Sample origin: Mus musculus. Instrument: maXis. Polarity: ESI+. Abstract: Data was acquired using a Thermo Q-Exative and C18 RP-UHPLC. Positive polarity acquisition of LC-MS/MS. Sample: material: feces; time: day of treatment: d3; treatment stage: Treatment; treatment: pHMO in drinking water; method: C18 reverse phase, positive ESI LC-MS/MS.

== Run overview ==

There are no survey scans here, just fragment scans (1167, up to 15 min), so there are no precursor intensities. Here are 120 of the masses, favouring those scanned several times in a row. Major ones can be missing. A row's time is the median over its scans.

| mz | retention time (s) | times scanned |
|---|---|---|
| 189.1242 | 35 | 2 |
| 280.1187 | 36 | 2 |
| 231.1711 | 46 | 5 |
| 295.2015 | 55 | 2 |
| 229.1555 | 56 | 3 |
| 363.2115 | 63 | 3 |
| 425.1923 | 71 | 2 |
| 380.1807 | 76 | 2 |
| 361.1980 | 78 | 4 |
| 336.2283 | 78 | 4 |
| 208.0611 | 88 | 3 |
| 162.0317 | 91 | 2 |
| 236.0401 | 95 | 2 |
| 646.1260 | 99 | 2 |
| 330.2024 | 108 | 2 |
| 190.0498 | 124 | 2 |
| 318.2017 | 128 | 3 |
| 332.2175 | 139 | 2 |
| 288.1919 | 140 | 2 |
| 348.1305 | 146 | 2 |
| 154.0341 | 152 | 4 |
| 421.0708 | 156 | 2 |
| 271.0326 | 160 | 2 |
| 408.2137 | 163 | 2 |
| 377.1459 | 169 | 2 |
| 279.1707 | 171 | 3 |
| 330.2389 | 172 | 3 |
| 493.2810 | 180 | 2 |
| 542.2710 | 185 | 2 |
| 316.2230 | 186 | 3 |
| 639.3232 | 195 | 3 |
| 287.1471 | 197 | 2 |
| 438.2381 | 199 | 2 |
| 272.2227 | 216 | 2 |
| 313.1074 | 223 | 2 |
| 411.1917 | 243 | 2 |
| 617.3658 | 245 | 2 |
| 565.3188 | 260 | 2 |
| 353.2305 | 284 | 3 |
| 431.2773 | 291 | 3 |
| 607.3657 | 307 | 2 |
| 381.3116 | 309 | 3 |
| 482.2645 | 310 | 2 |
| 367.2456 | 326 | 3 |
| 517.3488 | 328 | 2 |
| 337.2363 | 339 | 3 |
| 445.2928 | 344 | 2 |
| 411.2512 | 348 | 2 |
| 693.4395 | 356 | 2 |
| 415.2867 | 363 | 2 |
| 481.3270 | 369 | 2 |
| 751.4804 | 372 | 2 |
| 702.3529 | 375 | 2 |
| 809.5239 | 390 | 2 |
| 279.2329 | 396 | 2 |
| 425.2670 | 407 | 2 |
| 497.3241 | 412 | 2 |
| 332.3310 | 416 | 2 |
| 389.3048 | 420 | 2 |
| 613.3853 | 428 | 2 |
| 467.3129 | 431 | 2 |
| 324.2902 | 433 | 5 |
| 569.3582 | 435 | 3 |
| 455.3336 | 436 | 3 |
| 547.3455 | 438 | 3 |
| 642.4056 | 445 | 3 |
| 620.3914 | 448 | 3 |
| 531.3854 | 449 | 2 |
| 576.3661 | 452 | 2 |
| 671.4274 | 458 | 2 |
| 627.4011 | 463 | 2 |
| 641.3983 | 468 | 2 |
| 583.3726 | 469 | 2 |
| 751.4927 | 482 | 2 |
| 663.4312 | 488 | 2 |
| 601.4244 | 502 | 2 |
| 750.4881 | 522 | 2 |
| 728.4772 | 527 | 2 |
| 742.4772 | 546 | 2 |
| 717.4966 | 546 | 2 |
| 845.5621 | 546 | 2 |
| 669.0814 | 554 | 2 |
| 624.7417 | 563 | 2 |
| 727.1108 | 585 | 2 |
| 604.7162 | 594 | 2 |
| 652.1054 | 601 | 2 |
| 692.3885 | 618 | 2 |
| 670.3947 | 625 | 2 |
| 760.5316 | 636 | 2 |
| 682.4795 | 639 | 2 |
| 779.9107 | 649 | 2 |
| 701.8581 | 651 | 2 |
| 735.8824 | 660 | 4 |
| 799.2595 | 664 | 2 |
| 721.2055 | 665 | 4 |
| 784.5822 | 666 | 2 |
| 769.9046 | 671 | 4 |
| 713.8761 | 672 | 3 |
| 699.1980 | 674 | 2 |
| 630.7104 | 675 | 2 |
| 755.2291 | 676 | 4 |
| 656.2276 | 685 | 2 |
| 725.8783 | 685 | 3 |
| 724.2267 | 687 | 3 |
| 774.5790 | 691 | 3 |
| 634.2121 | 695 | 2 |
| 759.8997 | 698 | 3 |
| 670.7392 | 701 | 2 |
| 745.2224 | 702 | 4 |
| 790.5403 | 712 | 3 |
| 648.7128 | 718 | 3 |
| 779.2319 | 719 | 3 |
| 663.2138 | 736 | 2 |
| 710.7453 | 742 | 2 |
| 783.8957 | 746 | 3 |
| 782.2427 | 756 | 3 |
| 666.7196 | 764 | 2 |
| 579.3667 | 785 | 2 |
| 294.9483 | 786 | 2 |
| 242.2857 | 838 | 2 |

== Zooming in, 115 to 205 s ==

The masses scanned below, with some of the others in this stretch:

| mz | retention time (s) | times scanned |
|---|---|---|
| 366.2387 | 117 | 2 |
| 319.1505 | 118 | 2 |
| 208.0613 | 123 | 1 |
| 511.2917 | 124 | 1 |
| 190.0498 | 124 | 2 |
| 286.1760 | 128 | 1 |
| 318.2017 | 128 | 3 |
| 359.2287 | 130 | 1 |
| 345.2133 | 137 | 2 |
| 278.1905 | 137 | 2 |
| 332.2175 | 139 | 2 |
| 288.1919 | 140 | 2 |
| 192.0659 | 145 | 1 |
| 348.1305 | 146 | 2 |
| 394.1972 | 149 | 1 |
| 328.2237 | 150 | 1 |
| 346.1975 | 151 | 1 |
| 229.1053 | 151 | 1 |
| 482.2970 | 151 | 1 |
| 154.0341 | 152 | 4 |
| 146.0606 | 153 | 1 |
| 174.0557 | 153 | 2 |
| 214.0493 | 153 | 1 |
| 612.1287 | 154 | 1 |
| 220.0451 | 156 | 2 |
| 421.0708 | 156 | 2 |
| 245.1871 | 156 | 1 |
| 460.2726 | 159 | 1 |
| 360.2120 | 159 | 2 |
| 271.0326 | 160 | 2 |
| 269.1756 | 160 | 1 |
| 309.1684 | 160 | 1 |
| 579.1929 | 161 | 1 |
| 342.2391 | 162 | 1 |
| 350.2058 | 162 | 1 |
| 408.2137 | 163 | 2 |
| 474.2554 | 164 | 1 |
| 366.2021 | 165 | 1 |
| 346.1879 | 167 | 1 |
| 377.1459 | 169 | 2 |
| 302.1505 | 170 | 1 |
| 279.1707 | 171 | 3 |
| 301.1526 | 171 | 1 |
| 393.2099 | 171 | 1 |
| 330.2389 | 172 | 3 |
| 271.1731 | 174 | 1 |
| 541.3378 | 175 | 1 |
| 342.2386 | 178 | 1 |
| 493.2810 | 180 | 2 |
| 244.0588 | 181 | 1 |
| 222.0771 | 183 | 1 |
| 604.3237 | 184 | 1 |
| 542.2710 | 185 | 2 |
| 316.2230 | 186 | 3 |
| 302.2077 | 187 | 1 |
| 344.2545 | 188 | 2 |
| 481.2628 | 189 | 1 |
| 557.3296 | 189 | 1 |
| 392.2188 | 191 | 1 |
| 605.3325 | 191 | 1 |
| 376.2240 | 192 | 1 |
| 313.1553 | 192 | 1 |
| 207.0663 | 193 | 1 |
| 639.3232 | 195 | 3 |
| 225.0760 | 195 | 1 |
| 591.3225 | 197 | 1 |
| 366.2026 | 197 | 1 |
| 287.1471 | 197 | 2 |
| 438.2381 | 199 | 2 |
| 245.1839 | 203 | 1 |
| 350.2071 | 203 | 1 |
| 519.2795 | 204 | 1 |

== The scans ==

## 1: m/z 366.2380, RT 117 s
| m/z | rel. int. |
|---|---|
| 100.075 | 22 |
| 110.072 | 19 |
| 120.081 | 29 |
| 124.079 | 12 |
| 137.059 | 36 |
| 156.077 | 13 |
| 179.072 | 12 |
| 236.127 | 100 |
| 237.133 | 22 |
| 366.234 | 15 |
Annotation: Formula only (level 4): C19H31N3O4, [M+H]+.
Peak formulas, by exact mass: 236.127: C13H18NO3+; 156.077: C6H10N3O2+; 137.059: C8H9O2+; 120.081: C8H10N+; 110.072: C5H8N3+; 100.075: C5H10NO+

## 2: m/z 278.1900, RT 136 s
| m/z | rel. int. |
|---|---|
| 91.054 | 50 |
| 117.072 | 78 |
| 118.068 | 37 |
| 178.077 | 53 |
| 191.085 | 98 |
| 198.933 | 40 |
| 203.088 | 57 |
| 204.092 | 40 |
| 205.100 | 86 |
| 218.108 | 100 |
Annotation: Ion formula C20H24N+; adduct and structure open.

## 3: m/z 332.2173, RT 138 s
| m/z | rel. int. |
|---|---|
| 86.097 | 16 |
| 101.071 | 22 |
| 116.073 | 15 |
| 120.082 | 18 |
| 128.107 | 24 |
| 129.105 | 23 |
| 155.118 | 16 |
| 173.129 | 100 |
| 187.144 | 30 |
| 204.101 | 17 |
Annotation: C15H30N3O5+; most likely C15H29N3O5 as [M+H]+. No structure assigned. This scan alone may not settle the call.
Peak formulas, by exact mass: 204.101: C12H14NO2+; 187.144: C9H19N2O2+; 173.129: C8H17N2O2+; 155.118: C8H15N2O+; 128.107: C7H14NO+; 120.082: C8H10N+; 101.071: C4H9N2O+; 86.097: C5H12N+
Structure candidates for C15H29N3O5 [M+H]+, most likely first: Thr-Val-Ile, CCC(C)C(NC(=O)C(NC(=O)C(N)C(C)O)C(C)C)C(=O)O 17%; Thr-Val-Leu, CC(C)CC(NC(=O)C(NC(=O)C(N)C(C)O)C(C)C)C(=O)O 16%; none of these 67%

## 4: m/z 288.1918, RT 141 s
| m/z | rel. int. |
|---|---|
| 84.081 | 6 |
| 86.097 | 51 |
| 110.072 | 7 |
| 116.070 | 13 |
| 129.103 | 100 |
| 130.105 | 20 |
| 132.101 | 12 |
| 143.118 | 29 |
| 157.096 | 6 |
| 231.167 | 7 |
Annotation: C13H26N3O4+; most likely C13H25N3O4 as [M+H]+. No structure assigned.
Peak formulas, by exact mass: 143.118: C7H15N2O+; 132.101: C6H14NO2+; 129.103: C6H13N2O+; 116.070: C5H10NO2+; 110.072: C5H8N3+; 86.097: C5H12N+; 84.081: C5H10N+
Structure candidates for C13H25N3O4 [M+H]+, most likely first: Gly-Val-Ile, CCC(C)C(NC(=O)C(NC(=O)CN)C(C)C)C(=O)O 10%; Gly-Ile-Val, CCC(C)C(NC(=O)CN)C(=O)NC(C(=O)O)C(C)C 6%; Gly-Leu-Val, CC(C)CC(NC(=O)CN)C(=O)NC(C(=O)O)C(C)C 4%; Gly-Val-Leu, CC(C)CC(NC(=O)C(NC(=O)CN)C(C)C)C(=O)O 4%; none of these 76%

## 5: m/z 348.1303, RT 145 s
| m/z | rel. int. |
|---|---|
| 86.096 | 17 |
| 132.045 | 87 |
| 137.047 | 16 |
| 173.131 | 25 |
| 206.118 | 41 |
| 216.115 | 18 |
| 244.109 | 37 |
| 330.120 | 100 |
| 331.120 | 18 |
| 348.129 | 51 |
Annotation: Best ion formula, uncertain: C15H18N5O5+. Another ion of the same compound would help confirm this.
Peak formulas, by exact mass: 348.129: C15H18N5O5+ (precursor); 330.120: C15H16N5O4+; 244.109: C13H14N3O2+; 206.118: C12H16NO2+; 132.045: C8H6NO+; 86.096: C5H12N+

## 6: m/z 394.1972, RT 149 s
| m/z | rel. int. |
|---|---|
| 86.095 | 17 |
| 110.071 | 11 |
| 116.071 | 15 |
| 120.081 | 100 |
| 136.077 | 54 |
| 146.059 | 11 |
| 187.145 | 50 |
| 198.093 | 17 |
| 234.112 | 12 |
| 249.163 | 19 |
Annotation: Best ion formula, uncertain: C19H28N3O6+.
Peak formulas, by exact mass: 234.112: C13H16NO3+; 198.093: C13H12NO+; 187.145: C9H19N2O2+; 146.059: C9H8NO+; 136.077: C8H10NO+; 120.081: C8H10N+; 116.071: C5H10NO2+; 110.071: C5H8N3+; 86.095: C5H12N+
Structure candidates for C19H27N3O6 [M+H]+, most likely first: Phe-Asp-Ile, CCC(C)C(NC(=O)C(CC(=O)O)NC(=O)C(N)Cc1ccccc1)C(=O)O 8%; Phe-Ile-Asp, CCC(C)C(NC(=O)C(N)Cc1ccccc1)C(=O)NC(CC(=O)O)C(=O)O 7%; Phe-Leu-Asp, CC(C)CC(NC(=O)C(N)Cc1ccccc1)C(=O)NC(CC(=O)O)C(=O)O 6%; Leu-Phe-Asp, CC(C)CC(N)C(=O)NC(Cc1ccccc1)C(=O)NC(CC(=O)O)C(=O)O 6%; Phe-Asp-Leu, CC(C)CC(NC(=O)C(CC(=O)O)NC(=O)C(N)Cc1ccccc1)C(=O)O 4%; none of these 69%

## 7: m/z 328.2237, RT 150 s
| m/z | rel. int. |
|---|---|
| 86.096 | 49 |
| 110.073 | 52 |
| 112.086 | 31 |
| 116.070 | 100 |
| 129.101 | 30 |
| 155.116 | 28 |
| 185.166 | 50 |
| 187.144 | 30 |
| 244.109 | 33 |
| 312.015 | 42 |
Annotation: C16H30N3O4+; most likely C16H29N3O4 as [M+H]+. No structure assigned. This scan alone may not settle the call.
Peak formulas, by exact mass: 187.144: C9H19N2O2+; 185.166: C10H21N2O+; 116.070: C5H10NO2+; 112.086: C5H10N3+; 86.096: C5H12N+
Structure candidates for C16H29N3O4 [M+H]+, most likely first: Ile-Val-Pro, CCC(C)C(N)C(=O)NC(C(=O)N1CCCC1C(=O)O)C(C)C 10%; Val-Ile-Pro, CCC(C)C(NC(=O)C(N)C(C)C)C(=O)N1CCCC1C(=O)O 9%; Leu-Val-Pro, CC(C)CC(N)C(=O)NC(C(=O)N1CCCC1C(=O)O)C(C)C 9%; Val-Leu-Pro, CC(C)CC(NC(=O)C(N)C(C)C)C(=O)N1CCCC1C(=O)O 6%; none of these 66%

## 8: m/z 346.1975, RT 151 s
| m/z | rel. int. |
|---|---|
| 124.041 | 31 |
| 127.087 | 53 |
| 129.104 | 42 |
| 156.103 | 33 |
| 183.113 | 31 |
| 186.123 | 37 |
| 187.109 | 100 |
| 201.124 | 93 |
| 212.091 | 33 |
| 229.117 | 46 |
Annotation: C15H28N3O6+; most likely C15H27N3O6 as [M+H]+. No structure assigned. This scan alone may not settle the call.
Peak formulas, by exact mass: 229.117: C10H17N2O4+; 212.091: C10H14NO4+; 201.124: C9H17N2O3+; 187.109: C8H15N2O3+; 186.123: C8H16N3O2+; 183.113: C9H15N2O2+; 156.103: C8H14NO2+; 129.104: C6H13N2O+; 127.087: C6H11N2O+
Structure candidates for C15H27N3O6 [M+H]+, most likely first: Asp-Ile-Val, CCC(C)C(NC(=O)C(N)CC(=O)O)C(=O)NC(C(=O)O)C(C)C 13%; Asp-Leu-Val, CC(C)CC(NC(=O)C(N)CC(=O)O)C(=O)NC(C(=O)O)C(C)C 11%; none of these 76%

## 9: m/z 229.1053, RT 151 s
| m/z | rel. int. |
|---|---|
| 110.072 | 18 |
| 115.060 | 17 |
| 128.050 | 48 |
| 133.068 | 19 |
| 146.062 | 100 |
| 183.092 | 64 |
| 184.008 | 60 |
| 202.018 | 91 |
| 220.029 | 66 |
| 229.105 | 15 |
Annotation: Likely calcium adduct ion: CaC9H21N2S+.

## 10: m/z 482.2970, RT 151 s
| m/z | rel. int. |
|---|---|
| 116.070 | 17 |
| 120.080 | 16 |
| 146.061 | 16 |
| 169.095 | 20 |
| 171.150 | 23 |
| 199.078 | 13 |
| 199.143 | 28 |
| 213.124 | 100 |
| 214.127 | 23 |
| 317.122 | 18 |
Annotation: By mass alone: 116.070 C5H10NO2+. Formula: undetermined. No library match.

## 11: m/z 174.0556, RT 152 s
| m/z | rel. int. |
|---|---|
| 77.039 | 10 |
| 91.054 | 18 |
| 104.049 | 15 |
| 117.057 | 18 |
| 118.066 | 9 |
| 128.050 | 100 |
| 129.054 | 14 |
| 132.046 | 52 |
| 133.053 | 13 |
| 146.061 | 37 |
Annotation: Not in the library, but it fragments like (2-oxo-2,3-dihydro-1H-indol-3-yl)acetic acid (O=C(O)CC1C(O)=Nc2ccccc21) offset by -18.0106 = -H2O. That gives C10H8NO2+. The formula is firmer than the structure.
Peak formulas, by exact mass: 146.061: C9H8NO+; 132.046: C8H6NO+; 128.050: C9H6N+; 118.066: C8H8N+; 104.049: C7H6N+; 91.054: C7H7+; 77.039: C6H5+

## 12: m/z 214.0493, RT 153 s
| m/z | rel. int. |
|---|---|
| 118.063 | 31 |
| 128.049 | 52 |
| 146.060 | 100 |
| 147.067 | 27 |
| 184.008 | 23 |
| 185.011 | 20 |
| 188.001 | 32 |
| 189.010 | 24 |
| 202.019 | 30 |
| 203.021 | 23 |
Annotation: Ion formula C10H9NNaO3+; adduct and structure open. Another ion of the same compound would help confirm this. Much of the strong signal is not assigned to this ion.

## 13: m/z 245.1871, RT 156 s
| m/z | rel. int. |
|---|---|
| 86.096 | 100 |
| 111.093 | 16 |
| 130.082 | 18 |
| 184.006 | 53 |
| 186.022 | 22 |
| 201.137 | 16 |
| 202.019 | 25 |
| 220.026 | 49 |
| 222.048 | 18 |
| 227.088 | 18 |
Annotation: Best ion formula, uncertain: C12H25N2O3+. This scan alone may not settle the call. Much of the strong signal is not assigned to this ion.

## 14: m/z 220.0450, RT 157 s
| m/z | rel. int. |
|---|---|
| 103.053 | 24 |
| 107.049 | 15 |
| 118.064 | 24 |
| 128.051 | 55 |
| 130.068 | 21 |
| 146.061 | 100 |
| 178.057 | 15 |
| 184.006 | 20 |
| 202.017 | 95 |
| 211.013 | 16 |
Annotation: Best ion formula, uncertain: C11H10NO2S+. This scan alone may not settle the call.

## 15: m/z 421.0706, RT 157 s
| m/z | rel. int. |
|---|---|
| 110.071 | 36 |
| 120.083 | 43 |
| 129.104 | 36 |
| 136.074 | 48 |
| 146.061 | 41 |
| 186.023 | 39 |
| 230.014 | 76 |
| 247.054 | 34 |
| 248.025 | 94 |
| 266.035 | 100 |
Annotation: Formula: undetermined. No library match.

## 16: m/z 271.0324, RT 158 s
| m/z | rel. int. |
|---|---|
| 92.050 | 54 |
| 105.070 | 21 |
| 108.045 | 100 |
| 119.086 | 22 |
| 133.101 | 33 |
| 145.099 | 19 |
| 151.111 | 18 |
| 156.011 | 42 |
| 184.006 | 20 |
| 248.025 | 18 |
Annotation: [M+H]+ of C9H10N4O2S2, probably sulfamethizole, Cc1nnc(NS(=O)(=O)c2ccc(N)cc2)s1.
Peak formulas, by exact mass: 156.011: C6H6NO2S+ (*S(=O)(=O)c1ccc(N)cc1); 108.045: C6H6NO+; 92.050: C6H6N+ (*c1ccc(N)cc1)
Structure candidates for C9H10N4O2S2 [M+H]+, most likely first: sulfamethizole, Cc1nnc(NS(=O)(=O)c2ccc(N)cc2)s1 76%; Cc1nsc(NS(=O)(=O)c2ccc(N)cc2)n1 3%; none of these 21%

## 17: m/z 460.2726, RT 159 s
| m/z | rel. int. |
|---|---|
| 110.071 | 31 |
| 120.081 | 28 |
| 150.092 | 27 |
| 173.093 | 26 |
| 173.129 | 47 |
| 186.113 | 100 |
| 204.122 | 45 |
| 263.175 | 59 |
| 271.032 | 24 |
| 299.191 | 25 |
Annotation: Best ion formula, uncertain: C20H38N5O7+. This scan alone may not settle the call.
Peak formulas, by exact mass: 299.191: C10H27N4O6+; 263.175: C15H23N2O2+; 204.122: C9H18NO4+; 186.113: C9H16NO3+; 173.129: C8H17N2O2+; 173.093: C7H13N2O3+; 150.092: C9H12NO+; 120.081: C8H10N+; 110.071: C5H8N3+

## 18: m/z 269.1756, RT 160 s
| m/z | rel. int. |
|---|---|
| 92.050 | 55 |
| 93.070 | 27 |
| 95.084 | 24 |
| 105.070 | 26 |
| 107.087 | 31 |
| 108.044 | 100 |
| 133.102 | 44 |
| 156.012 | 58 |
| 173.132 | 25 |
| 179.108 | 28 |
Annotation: By mass alone: 133.102 C10H13+, 107.087 C8H11+, 105.070 C8H9+, 93.070 C7H9+, 92.050 C6H6N+. Formula: undetermined. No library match.

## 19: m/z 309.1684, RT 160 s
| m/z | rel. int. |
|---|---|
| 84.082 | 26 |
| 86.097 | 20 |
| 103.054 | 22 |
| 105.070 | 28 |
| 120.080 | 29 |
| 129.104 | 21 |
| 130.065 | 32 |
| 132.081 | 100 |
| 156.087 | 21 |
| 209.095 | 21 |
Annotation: Best ion formula, uncertain: C12H25N2O7+. The call may need more than this one scan.
Peak formulas, by exact mass: 132.081: C9H10N+; 130.065: C9H8N+; 120.080: C8H10N+; 105.070: C8H9+; 103.054: C8H7+; 86.097: C5H12N+; 84.082: C5H10N+
Structure candidates for C12H24N2O7 [M+H]+, most likely first: fructosyl-lysine, NC(CCCCNCC(=O)C(O)C(O)C(O)CO)C(=O)O 41%; none of these 59%

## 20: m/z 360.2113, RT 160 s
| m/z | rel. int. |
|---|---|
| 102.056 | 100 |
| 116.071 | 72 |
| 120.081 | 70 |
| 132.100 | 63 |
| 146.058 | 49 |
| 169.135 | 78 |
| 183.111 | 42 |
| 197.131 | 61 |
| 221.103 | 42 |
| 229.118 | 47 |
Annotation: C16H30N3O6+; most likely C16H29N3O6 as [M+H]+. No structure assigned. This scan alone may not settle the call.
Peak formulas, by exact mass: 229.118: C10H17N2O4+; 221.103: C9H17O6+; 197.131: C15H17+; 169.135: C9H17N2O+; 120.081: C8H10N+; 116.071: C5H10NO2+; 102.056: C4H8NO2+

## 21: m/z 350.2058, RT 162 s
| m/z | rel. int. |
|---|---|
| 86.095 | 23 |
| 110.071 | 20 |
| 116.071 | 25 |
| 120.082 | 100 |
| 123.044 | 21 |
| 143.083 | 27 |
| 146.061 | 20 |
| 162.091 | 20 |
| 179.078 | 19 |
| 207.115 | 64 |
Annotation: Best ion formula, uncertain: C16H29N3NaO4+. Another ion of the same compound would help confirm this.
Peak formulas, by exact mass: 146.061: C9H8NO+; 123.044: C7H7O2+; 120.082: C8H10N+; 116.071: C5H10NO2+; 110.071: C5H8N3+

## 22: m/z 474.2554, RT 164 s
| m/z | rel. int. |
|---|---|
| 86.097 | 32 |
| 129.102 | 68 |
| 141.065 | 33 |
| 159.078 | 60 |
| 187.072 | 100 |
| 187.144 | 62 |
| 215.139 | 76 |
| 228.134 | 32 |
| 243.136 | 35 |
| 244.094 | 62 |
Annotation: Best ion formula, uncertain: C25H36N3O6+. This scan alone may not settle the call.
Peak formulas, by exact mass: 244.094: C9H14N3O5+; 228.134: C10H18N3O3+; 215.139: C10H19N2O3+; 187.144: C9H19N2O2+; 187.072: C7H11N2O4+; 159.078: C6H11N2O3+; 141.065: C6H9N2O2+; 129.102: C6H13N2O+; 86.097: C5H12N+

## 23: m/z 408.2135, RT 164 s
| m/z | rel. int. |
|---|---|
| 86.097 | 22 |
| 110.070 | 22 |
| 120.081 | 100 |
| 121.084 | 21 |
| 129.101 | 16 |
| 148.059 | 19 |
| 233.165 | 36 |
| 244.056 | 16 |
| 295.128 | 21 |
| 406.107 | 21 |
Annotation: C20H30N3O6+; most likely C20H29N3O6 as [M+H]+. No structure assigned. This scan alone may not settle the call.
Peak formulas, by exact mass: 295.128: C14H19N2O5+; 244.056: C8H10N3O6+; 233.165: C14H21N2O+; 129.101: C6H13N2O+; 120.081: C8H10N+; 86.097: C5H12N+
Structure candidates for C20H29N3O6 [M+H]+, most likely first: Phe-Ile-Glu, CCC(C)C(NC(=O)C(N)Cc1ccccc1)C(=O)NC(CCC(=O)O)C(=O)O 15%; Phe-Glu-Ile, CCC(C)C(NC(=O)C(CCC(=O)O)NC(=O)C(N)Cc1ccccc1)C(=O)O 7%; Phe-Leu-Glu, CC(C)CC(NC(=O)C(N)Cc1ccccc1)C(=O)NC(CCC(=O)O)C(=O)O 7%; Ile-Phe-Glu, CCC(C)C(N)C(=O)NC(Cc1ccccc1)C(=O)NC(CCC(=O)O)C(=O)O 3%; none of these 68%

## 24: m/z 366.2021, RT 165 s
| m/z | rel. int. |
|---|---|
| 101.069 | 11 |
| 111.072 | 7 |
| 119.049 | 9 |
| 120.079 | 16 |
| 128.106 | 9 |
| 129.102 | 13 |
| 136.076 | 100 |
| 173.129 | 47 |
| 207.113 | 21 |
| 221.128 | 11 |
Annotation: C18H28N3O5+; most likely C18H27N3O5 as [M+H]+. No structure assigned.
Peak formulas, by exact mass: 221.128: C12H17N2O2+; 207.113: C11H15N2O2+; 173.129: C8H17N2O2+; 136.076: C8H10NO+; 129.102: C6H13N2O+; 128.106: C7H14NO+; 119.049: C8H7O+
Structure candidates for C18H27N3O5 [M+H]+, most likely first: Ala-Tyr-Leu, CC(C)CC(NC(=O)C(Cc1ccc(O)cc1)NC(=O)C(C)N)C(=O)O 5%; Ala-Tyr-Ile, CCC(C)C(NC(=O)C(Cc1ccc(O)cc1)NC(=O)C(C)N)C(=O)O 4%; Tyr-Ala-Leu, CC(C)CC(NC(=O)C(C)NC(=O)C(N)Cc1ccc(O)cc1)C(=O)O 4%; none of these 87%

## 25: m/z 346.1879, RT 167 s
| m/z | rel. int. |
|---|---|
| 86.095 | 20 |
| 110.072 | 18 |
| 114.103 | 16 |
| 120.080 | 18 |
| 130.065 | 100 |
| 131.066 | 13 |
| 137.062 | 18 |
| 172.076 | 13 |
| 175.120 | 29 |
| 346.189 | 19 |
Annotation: By mass alone: 130.065 C9H8N+, 86.095 C5H12N+. Commonly read as 130.065 (indole methylene), 86.095 (leucine or isoleucine immonium), though other structures fit. Formula: undetermined. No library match.

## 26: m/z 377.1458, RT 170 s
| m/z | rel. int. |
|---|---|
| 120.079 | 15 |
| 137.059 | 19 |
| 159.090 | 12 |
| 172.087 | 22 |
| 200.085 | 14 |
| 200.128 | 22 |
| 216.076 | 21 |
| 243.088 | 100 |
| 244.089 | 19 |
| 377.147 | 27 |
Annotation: Tentatively Riboflavin, Cc1cc2nc3c(=O)[nH]c(=O)nc-3n(CC(O)C(O)C(O)CO)c2cc1C (C17H20N4O6, [M+H]+).
Peak formulas, by exact mass: 377.147: C17H21N4O6+ (precursor); 216.076: C11H10N3O2+; 172.087: C10H10N3+; 137.059: C8H9O2+
Structure candidates for C17H20N4O6 [M+H]+, most likely first: Riboflavin, Cc1cc2nc3c(=O)[nH]c(=O)nc-3n(CC(O)C(O)C(O)CO)c2cc1C 65%; Cc1cc2nc(-c3nnco3)c(=O)n(CC(O)C(O)C(O)CO)c2cc1C 7%; Cc1cc2nc3[nH]c(=O)n(CC(O)C(O)C(O)CO)c(=O)c3nc2cc1C 6%; Cc1cccc2c1nc1c(=O)n(C)c(=O)nc-1n2CC(O)C(O)C(O)CO 5%; none of these 17%

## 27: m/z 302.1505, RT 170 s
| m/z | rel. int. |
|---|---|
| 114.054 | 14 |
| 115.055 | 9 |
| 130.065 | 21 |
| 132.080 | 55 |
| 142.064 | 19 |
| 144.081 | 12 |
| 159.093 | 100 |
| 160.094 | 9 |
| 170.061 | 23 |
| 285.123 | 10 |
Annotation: [M+H]+ of C16H19N3O3; probably trp-pro, NC(Cc1c[nH]c2ccccc12)C(=O)N1CCCC1C(=O)O or a near isomer.
Peak formulas, by exact mass: 285.123: C16H17N2O3+; 170.061: C11H8NO+; 159.093: C10H11N2+; 144.081: C10H10N+; 142.064: C10H8N+; 132.080: C9H10N+; 130.065: C9H8N+; 115.055: C9H7+; 114.054: C5H8NO2+

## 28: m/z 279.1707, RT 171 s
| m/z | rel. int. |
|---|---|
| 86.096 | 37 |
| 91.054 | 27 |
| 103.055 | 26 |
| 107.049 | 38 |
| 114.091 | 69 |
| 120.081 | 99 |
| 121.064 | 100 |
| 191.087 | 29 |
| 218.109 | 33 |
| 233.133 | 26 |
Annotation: C15H23N2O3+; most likely C15H22N2O3 as [M+H]+. No structure assigned. This scan alone may not settle the call.
Peak formulas, by exact mass: 121.064: C8H9O+; 120.081: C8H10N+; 114.091: C6H12NO+; 107.049: C7H7O+; 103.055: C8H7+; 91.054: C7H7+; 86.096: C5H12N+

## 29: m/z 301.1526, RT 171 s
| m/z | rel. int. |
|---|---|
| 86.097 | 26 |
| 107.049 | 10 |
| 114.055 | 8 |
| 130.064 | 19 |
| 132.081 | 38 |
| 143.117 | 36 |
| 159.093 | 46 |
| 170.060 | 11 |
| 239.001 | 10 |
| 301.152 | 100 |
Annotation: Appears at about the same time as scan 28, and the two masses fit one molecule, C15H22N2O3, as [M+H]+ there and [M+Na]+ here. The ion is then C15H22N2NaO3+.
Peak formulas, by exact mass: 301.152: C15H22N2NaO3+ (precursor); 159.093: C10H11N2+; 143.117: C7H15N2O+; 132.081: C9H10N+; 114.055: C5H8NO2+; 107.049: C7H7O+; 86.097: C5H12N+

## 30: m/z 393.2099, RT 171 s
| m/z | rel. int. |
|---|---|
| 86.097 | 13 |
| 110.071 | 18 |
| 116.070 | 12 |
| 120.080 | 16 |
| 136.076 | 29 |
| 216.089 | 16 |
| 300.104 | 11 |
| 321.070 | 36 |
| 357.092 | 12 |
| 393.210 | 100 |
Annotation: By mass alone: 116.070 C5H10NO2+, 86.097 C5H12N+. Commonly read as 86.097 (leucine or isoleucine immonium), though other structures fit. Formula: undetermined. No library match.

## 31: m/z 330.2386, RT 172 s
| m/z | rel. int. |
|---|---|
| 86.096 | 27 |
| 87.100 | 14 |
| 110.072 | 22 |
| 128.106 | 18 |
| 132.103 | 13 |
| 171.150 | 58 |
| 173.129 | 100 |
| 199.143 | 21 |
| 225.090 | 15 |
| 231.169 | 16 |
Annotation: C16H32N3O4+; most likely C16H31N3O4 as [M+H]+. No structure assigned. This scan alone may not settle the call.
Peak formulas, by exact mass: 231.169: C11H23N2O3+; 199.143: C10H19N2O2+; 173.129: C8H17N2O2+; 171.150: C9H19N2O+; 132.103: C6H14NO2+; 128.106: C7H14NO+; 110.072: C5H8N3+; 86.096: C5H12N+

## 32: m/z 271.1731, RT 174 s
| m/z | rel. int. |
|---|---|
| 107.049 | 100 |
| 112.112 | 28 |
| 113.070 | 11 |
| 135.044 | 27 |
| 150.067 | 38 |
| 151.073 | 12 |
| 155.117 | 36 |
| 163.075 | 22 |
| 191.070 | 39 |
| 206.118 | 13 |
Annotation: By mass alone: 112.112 C7H14N+. Formula: undetermined. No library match.

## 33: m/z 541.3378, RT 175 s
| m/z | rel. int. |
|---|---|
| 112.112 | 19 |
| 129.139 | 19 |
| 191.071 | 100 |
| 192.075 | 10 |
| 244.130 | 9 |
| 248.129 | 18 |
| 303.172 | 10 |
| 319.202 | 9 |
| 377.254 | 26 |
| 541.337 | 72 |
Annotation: C30H45N4O5+; most likely C30H44N4O5 as [M+H]+. No structure assigned.
Peak formulas, by exact mass: 541.337: C30H45N4O5+ (precursor); 377.254: C20H33N4O3+; 319.202: C18H27N2O3+; 303.172: C17H23N2O3+; 248.129: C14H18NO3+; 244.130: C10H18N3O4+; 191.071: C11H11O3+; 129.139: C7H17N2+; 112.112: C7H14N+

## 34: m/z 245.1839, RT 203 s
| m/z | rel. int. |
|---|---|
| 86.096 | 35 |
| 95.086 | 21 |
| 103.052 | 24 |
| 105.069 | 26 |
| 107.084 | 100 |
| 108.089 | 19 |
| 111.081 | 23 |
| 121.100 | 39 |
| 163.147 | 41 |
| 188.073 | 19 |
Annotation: By mass alone: 86.096 C5H12N+. Commonly read as 86.096 (leucine or isoleucine immonium), though other structures fit. Formula: undetermined. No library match.

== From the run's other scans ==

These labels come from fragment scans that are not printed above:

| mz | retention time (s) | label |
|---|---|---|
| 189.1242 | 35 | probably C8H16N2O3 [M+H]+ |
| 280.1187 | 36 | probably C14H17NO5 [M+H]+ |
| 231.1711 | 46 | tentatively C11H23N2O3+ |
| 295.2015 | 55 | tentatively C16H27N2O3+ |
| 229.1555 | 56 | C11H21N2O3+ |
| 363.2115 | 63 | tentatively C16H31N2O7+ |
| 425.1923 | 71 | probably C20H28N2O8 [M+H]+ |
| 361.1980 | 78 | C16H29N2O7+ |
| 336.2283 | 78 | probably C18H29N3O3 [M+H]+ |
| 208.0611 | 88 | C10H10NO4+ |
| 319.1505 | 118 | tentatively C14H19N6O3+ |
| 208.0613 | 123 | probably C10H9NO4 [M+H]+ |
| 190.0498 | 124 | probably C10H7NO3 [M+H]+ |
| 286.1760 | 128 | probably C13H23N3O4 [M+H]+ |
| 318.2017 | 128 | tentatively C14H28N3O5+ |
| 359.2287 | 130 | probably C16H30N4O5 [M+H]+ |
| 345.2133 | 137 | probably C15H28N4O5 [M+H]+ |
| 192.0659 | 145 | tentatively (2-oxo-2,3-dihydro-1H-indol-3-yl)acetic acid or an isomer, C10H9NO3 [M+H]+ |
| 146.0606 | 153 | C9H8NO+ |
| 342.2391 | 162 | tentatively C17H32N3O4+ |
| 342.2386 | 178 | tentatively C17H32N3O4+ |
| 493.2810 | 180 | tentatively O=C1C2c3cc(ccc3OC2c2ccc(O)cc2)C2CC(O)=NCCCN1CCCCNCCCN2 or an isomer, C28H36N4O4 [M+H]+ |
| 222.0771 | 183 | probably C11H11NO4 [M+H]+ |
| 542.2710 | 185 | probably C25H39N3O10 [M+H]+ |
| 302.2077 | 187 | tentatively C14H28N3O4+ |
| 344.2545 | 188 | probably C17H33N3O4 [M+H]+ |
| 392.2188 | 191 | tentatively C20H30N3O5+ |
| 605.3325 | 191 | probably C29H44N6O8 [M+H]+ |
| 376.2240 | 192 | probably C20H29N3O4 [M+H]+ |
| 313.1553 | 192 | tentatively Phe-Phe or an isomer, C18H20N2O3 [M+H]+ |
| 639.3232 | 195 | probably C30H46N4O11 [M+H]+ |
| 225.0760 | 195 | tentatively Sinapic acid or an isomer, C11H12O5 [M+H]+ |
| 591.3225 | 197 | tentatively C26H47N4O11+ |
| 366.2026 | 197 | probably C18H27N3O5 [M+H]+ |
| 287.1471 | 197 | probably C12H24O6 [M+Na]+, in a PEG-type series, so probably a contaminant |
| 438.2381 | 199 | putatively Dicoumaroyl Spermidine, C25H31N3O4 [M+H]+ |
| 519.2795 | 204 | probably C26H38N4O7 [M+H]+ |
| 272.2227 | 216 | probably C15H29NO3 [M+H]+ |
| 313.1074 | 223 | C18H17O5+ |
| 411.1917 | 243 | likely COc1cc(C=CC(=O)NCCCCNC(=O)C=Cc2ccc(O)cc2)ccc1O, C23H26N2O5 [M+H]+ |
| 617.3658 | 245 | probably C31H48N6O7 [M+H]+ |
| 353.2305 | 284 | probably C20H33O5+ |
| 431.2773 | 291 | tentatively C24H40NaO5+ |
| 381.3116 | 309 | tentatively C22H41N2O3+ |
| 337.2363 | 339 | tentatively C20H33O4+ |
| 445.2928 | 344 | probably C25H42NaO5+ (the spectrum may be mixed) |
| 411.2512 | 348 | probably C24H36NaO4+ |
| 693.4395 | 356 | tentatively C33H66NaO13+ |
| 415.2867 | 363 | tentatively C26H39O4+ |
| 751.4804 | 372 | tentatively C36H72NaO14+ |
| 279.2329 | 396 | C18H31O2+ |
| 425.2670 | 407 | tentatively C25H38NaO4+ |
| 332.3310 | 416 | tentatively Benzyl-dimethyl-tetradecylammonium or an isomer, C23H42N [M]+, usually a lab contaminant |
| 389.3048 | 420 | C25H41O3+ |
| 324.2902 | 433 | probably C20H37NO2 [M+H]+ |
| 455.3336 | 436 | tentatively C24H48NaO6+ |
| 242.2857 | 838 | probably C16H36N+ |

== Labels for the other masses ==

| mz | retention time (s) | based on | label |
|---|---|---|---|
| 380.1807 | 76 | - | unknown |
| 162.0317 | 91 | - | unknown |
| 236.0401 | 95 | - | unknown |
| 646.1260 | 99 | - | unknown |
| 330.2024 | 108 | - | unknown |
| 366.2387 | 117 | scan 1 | probably C19H31N3O4 [M+H]+ |
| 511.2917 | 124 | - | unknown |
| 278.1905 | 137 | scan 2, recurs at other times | probably C20H24N+ (perhaps background, or a peak's tail) |
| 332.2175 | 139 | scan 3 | probably C15H29N3O5 [M+H]+ |
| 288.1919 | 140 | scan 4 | probably C13H25N3O4 [M+H]+ |
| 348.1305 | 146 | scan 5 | tentatively C15H18N5O5+ |
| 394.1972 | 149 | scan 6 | tentatively C19H28N3O6+ |
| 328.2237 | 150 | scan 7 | probably C16H29N3O4 [M+H]+ |
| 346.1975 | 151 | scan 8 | probably C15H27N3O6 [M+H]+ |
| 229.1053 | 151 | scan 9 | probably a calcium adduct ion |
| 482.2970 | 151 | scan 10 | unknown |
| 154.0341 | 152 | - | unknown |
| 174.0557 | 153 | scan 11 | C10H8NO2+ |
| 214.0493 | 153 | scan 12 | probably C10H9NNaO3+ (the spectrum may be mixed) |
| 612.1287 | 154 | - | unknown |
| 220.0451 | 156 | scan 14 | tentatively C11H10NO2S+ |
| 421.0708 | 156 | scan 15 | unknown |
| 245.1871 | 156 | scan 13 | tentatively C12H25N2O3+ (the spectrum may be mixed) |
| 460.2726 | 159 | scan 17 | tentatively C20H38N5O7+ |
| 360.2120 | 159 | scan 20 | probably C16H29N3O6 [M+H]+ |
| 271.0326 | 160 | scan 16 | likely sulfamethizole, C9H10N4O2S2 [M+H]+, often an added standard |
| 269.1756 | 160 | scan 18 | unknown |
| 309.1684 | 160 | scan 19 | tentatively C12H25N2O7+ |
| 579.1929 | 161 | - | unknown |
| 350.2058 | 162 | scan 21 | tentatively C16H29N3NaO4+ |
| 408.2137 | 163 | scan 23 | probably C20H29N3O6 [M+H]+ |
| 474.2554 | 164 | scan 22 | tentatively C25H36N3O6+ |
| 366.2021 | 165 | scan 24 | probably C18H27N3O5 [M+H]+ |
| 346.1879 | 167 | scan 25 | unknown |
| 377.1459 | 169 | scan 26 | tentatively Riboflavin, C17H20N4O6 [M+H]+ |
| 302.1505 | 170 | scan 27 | likely trp-pro or an isomer, C16H19N3O3 [M+H]+ |
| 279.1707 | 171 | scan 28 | probably C15H22N2O3 [M+H]+ |
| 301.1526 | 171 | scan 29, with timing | probably [M+Na]+ of the molecule that gives 279.1707 (C15H22N2O3) |
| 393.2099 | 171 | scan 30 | unknown |
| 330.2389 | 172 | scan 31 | probably C16H31N3O4 [M+H]+ |
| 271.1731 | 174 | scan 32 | unknown |
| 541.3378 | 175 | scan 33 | probably C30H44N4O5 [M+H]+ |
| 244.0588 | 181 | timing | probably [M+Na]+ of the molecule that gives 222.0771 (C11H11NO4) |
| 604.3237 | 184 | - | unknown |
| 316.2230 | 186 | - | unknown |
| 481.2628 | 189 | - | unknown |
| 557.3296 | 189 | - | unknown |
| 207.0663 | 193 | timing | probably [M+H-H2O]+ of the molecule that gives 225.0760 (tentatively Sinapic acid or an isomer) |
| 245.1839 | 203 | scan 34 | unknown |
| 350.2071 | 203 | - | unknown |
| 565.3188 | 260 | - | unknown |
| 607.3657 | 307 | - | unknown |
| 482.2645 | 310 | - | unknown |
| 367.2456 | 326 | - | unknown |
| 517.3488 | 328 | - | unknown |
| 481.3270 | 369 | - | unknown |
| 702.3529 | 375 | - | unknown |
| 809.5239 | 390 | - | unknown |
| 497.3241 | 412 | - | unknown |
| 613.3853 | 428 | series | probably an ethoxylated polymer, in a series with steps of C2H4O |
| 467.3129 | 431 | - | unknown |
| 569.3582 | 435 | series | probably an ethoxylated polymer, in a series with steps of C2H4O |
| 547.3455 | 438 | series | probably an ethoxylated polymer, in a series with steps of C2H4O |
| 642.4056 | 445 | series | probably an ethoxylated polymer, in a series with steps of C2H4O |
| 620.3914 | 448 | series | probably an ethoxylated polymer, in a series with steps of C2H4O |
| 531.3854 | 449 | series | probably an ethoxylated polymer, in a series with steps of C2H4O |
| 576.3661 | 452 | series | probably an ethoxylated polymer, in a series with steps of C2H4O |
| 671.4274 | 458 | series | probably an ethoxylated polymer, in a series with steps of C2H4O |
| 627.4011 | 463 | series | probably an ethoxylated polymer, in a series with steps of C2H4O |
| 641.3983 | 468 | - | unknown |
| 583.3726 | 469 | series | probably an ethoxylated polymer, in a series with steps of C2H4O |
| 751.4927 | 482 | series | probably an ethoxylated polymer, in a series with steps of C2H4O |
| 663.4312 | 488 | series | probably an ethoxylated polymer, in a series with steps of C2H4O |
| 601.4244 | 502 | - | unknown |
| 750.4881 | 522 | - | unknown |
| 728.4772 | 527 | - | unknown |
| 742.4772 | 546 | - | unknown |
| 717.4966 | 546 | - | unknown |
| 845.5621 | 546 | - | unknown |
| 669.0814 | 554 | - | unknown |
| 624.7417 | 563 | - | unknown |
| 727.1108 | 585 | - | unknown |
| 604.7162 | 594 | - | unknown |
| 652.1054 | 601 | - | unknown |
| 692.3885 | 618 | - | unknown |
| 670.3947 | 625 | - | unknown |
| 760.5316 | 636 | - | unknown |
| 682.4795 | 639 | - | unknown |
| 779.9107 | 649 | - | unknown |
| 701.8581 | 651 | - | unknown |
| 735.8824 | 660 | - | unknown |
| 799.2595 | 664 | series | probably an ethoxylated polymer, in a series with steps of C2H4O |
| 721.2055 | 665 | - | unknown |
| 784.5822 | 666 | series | probably an ethoxylated polymer, in a series with steps of C2H4O |
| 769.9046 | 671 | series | probably an ethoxylated polymer, in a series with steps of C2H4O |
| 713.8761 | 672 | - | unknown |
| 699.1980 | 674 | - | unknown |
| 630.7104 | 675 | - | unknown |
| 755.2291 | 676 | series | probably an ethoxylated polymer, in a series with steps of C2H4O |
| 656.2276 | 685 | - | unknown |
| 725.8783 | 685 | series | probably an ethoxylated polymer, in a series with steps of C2H4O |
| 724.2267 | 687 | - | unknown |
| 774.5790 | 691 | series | probably an ethoxylated polymer, in a series with steps of C2H4O |
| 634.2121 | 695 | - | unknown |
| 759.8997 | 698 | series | probably an ethoxylated polymer, in a series with steps of C2H4O |
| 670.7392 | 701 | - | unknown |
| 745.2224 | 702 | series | probably an ethoxylated polymer, in a series with steps of C2H4O |
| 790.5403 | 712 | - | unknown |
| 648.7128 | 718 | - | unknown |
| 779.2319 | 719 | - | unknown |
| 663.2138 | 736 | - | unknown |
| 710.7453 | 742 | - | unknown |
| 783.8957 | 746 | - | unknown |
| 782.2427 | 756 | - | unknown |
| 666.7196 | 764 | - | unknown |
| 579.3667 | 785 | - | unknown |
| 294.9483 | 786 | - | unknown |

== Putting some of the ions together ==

- At 171 s, 2 masses probably come from one molecule, C15H22N2O3: 279.1707 [M+H]+ and 301.1526 [M+Na]+.
- At 183 s, 2 masses probably come from one molecule, C11H11NO4: 222.0771 [M+H]+ and 244.0588 [M+Na]+.
- At 195 s, 2 masses probably come from one molecule, tentatively Sinapic acid or an isomer (C11H12O5): 225.0760 [M+H]+ and 207.0663 [M+H-H2O]+.